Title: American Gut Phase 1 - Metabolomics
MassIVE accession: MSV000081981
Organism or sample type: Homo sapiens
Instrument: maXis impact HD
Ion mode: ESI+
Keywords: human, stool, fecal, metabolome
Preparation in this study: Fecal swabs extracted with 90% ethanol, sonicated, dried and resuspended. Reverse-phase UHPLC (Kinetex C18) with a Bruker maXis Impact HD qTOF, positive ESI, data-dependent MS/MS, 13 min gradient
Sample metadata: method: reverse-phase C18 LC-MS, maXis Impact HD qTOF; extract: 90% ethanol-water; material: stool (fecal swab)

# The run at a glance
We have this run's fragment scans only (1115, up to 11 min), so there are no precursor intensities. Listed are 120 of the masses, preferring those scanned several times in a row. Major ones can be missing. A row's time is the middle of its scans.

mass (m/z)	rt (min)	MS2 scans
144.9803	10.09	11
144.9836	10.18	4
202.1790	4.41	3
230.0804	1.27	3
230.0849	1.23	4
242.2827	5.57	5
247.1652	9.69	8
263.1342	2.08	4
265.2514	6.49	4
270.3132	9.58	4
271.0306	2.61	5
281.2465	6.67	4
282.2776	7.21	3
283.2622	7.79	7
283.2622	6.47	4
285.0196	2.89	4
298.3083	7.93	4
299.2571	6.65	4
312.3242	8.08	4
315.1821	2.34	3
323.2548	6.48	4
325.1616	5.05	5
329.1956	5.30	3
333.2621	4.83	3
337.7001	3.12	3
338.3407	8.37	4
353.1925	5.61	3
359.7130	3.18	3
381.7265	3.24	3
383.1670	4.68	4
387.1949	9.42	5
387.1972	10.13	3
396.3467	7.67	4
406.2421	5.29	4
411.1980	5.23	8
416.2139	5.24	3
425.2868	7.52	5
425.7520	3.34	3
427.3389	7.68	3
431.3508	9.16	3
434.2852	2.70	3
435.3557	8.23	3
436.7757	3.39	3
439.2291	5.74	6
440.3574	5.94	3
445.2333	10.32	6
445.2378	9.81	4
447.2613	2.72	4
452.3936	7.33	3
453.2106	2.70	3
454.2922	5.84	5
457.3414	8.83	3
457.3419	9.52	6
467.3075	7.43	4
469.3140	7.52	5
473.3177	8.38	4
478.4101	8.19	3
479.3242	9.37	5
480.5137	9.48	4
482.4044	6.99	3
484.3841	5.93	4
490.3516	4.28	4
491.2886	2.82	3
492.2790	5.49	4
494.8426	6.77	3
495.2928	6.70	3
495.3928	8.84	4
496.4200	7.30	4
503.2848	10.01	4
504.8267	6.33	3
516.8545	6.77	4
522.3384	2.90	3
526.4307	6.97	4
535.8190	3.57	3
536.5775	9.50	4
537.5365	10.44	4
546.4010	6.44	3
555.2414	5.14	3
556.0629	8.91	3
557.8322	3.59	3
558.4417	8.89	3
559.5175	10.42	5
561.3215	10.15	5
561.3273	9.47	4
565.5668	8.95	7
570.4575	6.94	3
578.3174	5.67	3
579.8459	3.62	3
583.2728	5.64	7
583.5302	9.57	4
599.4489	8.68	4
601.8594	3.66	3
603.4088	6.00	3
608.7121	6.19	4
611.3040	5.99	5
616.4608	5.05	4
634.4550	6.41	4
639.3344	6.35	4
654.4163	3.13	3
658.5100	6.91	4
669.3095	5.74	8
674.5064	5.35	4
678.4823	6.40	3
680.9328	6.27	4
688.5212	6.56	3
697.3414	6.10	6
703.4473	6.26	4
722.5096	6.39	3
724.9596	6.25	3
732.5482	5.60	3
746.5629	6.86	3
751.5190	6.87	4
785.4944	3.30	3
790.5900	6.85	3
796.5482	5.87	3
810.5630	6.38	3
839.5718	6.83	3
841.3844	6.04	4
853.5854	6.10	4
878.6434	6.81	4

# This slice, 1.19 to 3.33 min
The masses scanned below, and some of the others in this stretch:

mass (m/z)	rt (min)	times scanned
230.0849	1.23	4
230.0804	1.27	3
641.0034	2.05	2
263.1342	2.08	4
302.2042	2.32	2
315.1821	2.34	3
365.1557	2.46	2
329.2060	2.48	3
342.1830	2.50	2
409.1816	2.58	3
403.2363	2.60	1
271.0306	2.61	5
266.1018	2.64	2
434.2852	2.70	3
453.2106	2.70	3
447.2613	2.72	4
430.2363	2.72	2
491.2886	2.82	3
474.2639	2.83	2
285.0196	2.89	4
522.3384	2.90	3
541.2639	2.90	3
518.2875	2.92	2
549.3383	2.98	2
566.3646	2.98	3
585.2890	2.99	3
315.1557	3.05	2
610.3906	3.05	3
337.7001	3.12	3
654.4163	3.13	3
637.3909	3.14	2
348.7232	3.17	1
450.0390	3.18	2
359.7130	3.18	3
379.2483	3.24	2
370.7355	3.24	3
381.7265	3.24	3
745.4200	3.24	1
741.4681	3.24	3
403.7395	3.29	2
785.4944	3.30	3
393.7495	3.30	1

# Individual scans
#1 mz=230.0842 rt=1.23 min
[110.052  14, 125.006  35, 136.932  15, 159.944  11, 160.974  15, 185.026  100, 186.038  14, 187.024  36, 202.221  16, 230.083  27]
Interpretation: Best ion formula, uncertain: C10H16NO3S+. This spectrum alone may not be enough to confirm it. (p = 0.70).
Peaks: m/z 125.006 C6H5OS+ | m/z 185.026 C8H9O3S+ (loss of C2H7N) | m/z 230.083 precursor

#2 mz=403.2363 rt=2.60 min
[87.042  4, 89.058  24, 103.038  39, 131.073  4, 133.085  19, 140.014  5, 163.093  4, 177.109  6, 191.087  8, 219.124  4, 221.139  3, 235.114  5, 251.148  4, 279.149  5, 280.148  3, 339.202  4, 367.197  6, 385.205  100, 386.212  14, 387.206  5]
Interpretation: Likely magnesium adduct ion: MgC14H36N4O6Na+. (p = 0.73)

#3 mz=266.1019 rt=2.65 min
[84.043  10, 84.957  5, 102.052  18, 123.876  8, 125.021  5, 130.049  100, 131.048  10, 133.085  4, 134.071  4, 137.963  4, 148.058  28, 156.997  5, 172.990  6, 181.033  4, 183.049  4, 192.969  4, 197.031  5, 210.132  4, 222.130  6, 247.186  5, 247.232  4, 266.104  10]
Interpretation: [M+H]+ of C13H15NO5, probably N-Phenylacetylglutamic acid, O=C(O)CCC(NC(=O)Cc1ccccc1)C(=O)O. This scan alone may not settle the call. (p = 0.73).
Peaks: m/z 84.043 C4H6NO+ | m/z 130.049 C5H8NO3+ | m/z 266.104 precursor
Chance of each structure for C13H15NO5 [M+H]+: 73% N-Phenylacetylglutamic acid, O=C(O)CCC(NC(=O)Cc1ccccc1)C(=O)O | 27% other

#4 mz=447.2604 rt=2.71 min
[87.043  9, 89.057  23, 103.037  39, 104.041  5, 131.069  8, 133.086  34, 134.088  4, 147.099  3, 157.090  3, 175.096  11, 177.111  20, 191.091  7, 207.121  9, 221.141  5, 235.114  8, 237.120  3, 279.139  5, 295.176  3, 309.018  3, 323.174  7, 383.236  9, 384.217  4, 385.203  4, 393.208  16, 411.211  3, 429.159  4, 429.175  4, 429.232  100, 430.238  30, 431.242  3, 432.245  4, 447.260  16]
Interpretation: Small ions: 133.086 C6H13O3+, 87.043 C4H7O2+. Possible markers: 133.086 (polyethylene glycol unit).

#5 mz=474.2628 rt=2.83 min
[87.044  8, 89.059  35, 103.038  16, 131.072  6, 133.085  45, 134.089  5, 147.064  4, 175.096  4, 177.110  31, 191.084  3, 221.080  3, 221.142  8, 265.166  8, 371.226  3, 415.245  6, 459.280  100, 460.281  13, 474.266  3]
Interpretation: Small ions: 103.038 C4H7O3+, 89.059 C4H9O2+, 87.044 C4H7O2+. Possible markers: 89.059 (polyethylene glycol unit).

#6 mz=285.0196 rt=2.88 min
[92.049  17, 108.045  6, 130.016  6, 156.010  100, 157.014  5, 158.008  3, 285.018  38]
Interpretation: [M+H]+ of C10H9ClN4O2S, probably Sulfachloropyridazine, Nc1ccc(S(=O)(=O)Nc2ccc(Cl)nn2)cc1. (p = 0.89). Class: Benzene and substituted derivatives.
Peaks: m/z 92.049 C6H6N+ (*c1ccc(N)cc1) | m/z 108.045 C6H6NO+ | m/z 130.016 C4H5ClN3+ (*Nc1ccc(Cl)nn1) | m/z 156.010 C4H4N4OS+• | m/z 285.018 precursor
Chance of each structure for C10H9ClN4O2S [M+H]+: 89% Sulfachloropyridazine, Nc1ccc(S(=O)(=O)Nc2ccc(Cl)nn2)cc1 | 4% Sulfaclozine, Nc1ccc(S(=O)(=O)Nc2cncc(Cl)n2)cc1 | 7% other

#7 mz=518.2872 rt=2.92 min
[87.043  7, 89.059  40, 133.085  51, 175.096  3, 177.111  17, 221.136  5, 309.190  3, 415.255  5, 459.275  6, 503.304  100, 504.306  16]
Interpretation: Small ions: 89.059 C4H9O2+, 87.043 C4H7O2+. Possible markers: 89.059 (polyethylene glycol unit).

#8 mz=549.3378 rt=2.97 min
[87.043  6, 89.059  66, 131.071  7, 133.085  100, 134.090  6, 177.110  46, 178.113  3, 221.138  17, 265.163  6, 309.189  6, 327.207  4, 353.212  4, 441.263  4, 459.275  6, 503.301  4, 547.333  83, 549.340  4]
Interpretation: Small ions: 131.071 C6H11O3+, 89.059 C4H9O2+. Possible markers: 89.059 (polyethylene glycol unit).

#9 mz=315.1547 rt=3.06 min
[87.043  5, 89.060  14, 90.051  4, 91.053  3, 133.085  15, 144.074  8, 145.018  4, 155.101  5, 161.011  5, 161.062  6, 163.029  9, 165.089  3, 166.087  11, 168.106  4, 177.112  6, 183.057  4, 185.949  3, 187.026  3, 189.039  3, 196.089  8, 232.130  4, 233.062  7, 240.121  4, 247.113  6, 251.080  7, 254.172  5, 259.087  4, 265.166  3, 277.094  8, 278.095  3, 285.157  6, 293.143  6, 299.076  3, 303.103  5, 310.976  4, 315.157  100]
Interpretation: Neutral losses: C2H5NO2 to 240.121. Small ions: 89.060 C4H9O2+, 87.043 C4H7O2+. Possible markers: 89.060 (polyethylene glycol unit).

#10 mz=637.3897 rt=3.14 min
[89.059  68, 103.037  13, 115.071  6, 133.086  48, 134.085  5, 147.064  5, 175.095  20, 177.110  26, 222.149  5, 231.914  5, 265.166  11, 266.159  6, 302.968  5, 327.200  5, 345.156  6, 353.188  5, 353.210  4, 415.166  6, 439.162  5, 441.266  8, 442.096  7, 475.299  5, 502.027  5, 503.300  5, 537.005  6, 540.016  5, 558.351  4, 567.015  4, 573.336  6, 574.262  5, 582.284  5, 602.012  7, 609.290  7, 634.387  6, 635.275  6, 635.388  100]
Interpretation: Best ion formula, uncertain: C33H58NaO10+. This spectrum alone may not be enough to confirm it.

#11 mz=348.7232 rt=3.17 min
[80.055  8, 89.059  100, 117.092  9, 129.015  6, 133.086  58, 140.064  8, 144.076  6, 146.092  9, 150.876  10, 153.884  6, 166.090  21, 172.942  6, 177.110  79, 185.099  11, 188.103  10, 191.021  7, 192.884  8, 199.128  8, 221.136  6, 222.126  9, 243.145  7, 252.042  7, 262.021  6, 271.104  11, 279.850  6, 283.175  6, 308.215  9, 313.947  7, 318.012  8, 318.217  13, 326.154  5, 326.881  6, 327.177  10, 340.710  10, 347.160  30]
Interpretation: Small ions: 146.092 C5H12N3O2+, 144.076 C5H10N3O2+, 117.092 C6H13O2+, 89.059 C4H9O2+. Possible markers: 89.059 (polyethylene glycol unit).

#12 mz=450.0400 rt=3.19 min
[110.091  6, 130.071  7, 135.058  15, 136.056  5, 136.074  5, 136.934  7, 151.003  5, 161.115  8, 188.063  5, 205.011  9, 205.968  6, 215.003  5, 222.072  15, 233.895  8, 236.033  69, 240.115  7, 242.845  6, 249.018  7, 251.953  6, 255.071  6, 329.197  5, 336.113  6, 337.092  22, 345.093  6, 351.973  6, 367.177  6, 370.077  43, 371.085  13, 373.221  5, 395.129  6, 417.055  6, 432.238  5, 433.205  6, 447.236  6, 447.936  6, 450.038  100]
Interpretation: C16H15F3N3O5S2+; most likely C16H14F3N3O5S2 as [M+H]+. No structure assigned. (p = 0.71). Class: Benzimidazoles.
Peaks: m/z 135.058 C4H11N2OS+ | m/z 370.077 C16H13F3N2O5+• | m/z 371.085 C16H14F3N2O5+ (loss of HNS2) | m/z 450.038 precursor
Chance of each structure for C16H14F3N3O5S2 [M+H]+: 38% Cc1c(OCC(F)(F)F)ccnc1CSc1nc2c(OS(=O)(=O)O)cccc2[nH]1 | 19% Cc1c(OCC(F)(F)F)ccnc1CSc1nc2ccc(OS(=O)(=O)O)cc2[nH]1 | 43% other

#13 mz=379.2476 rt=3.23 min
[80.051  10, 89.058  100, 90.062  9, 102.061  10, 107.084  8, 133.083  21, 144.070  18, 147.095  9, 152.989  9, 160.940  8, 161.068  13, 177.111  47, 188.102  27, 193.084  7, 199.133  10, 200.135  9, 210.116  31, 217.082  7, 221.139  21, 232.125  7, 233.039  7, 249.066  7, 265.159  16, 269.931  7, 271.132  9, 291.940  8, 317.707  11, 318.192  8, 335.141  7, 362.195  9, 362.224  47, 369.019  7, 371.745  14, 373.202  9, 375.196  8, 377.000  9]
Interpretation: Best ion formula, uncertain: C22H35O5+. This scan alone may not settle the call. Some main peaks are unassigned, so the spectrum may be mixed.

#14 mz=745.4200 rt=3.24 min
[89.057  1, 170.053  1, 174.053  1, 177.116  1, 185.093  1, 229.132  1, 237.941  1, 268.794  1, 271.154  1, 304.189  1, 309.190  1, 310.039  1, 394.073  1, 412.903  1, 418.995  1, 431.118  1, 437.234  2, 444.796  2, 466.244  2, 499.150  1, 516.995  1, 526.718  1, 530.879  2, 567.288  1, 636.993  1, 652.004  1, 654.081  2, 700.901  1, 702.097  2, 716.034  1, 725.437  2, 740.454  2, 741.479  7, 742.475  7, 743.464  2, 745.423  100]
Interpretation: Best ion formula, uncertain: C32H66NaO17+. This scan alone may not settle the call.

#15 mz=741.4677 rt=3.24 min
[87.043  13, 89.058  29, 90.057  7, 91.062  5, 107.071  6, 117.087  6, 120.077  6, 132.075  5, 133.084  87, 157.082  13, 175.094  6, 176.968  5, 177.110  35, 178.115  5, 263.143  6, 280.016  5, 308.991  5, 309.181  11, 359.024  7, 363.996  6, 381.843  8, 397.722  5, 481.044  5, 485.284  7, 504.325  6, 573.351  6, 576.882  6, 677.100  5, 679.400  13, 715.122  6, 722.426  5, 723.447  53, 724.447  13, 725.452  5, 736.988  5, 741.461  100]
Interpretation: Small ions: 107.071 C4H11O3+, 87.043 C4H7O2+.

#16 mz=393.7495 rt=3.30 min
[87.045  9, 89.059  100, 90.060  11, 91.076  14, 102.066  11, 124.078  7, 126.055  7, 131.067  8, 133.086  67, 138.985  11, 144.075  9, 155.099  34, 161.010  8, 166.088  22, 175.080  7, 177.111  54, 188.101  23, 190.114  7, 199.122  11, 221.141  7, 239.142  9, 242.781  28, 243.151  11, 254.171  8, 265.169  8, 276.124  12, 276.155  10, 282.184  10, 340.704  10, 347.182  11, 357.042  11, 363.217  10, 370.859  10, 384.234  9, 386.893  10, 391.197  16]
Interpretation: Small ions: 133.086 C6H13O3+, 126.055 C6H8NO2+, 102.066 C3H8N3O+, 91.076 C4H11O2+, 89.059 C4H9O2+. Possible markers: 133.086 (polyethylene glycol unit), 89.059 (polyethylene glycol unit).

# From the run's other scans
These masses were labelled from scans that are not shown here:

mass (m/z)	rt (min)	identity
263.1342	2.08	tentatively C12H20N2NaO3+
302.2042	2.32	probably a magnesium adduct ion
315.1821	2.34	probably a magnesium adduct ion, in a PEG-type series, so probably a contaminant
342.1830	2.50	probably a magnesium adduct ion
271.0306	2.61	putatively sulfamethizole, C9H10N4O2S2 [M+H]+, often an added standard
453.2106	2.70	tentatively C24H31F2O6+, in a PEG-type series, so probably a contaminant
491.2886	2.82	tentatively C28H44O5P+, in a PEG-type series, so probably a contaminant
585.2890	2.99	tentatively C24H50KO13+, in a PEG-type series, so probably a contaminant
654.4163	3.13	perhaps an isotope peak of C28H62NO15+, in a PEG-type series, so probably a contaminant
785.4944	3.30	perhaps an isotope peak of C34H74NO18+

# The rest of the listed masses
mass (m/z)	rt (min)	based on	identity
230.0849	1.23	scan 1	tentatively C10H16NO3S+
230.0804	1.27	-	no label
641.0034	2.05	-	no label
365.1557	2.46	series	probably a PEG-type polymer or detergent, one of a series with steps of C2H4O
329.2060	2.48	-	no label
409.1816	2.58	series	probably a PEG-type polymer or detergent, one of a series with steps of C2H4O
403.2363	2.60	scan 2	probably a magnesium adduct ion, in a PEG-type series, so probably a contaminant
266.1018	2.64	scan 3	likely N-Phenylacetylglutamic acid, C13H15NO5 [M+H]+
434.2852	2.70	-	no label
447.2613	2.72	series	probably a PEG-type polymer or detergent, one of a series with steps of C2H4O
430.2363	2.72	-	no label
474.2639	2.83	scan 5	no label
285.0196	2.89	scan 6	likely Sulfachloropyridazine, C10H9ClN4O2S [M+H]+, often an added standard
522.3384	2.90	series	probably a PEG-type polymer or detergent, one of a series with steps of C2H4O
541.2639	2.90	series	probably a PEG-type polymer or detergent, one of a series with steps of C2H4O
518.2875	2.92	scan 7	no label
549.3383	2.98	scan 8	no label
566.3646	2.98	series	probably a PEG-type polymer or detergent, one of a series with steps of C2H4O
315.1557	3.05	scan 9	no label
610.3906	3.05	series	probably a PEG-type polymer or detergent, one of a series with steps of C2H4O
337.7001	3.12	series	probably a PEG-type polymer or detergent, one of a series with steps of C2H4O
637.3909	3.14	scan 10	tentatively C33H58NaO10+
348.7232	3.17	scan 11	no label
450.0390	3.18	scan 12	probably C16H14F3N3O5S2 [M+H]+
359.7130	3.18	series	probably a PEG-type polymer or detergent, one of a series with steps of C2H4O
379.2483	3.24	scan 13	tentatively C22H35O5+ (the spectrum may be mixed)
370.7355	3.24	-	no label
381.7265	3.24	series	probably a PEG-type polymer or detergent, one of a series with steps of C2H4O
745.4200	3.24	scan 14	tentatively C32H66NaO17+
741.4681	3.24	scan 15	no label
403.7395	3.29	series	probably a PEG-type polymer or detergent, one of a series with steps of C2H4O
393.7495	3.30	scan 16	no label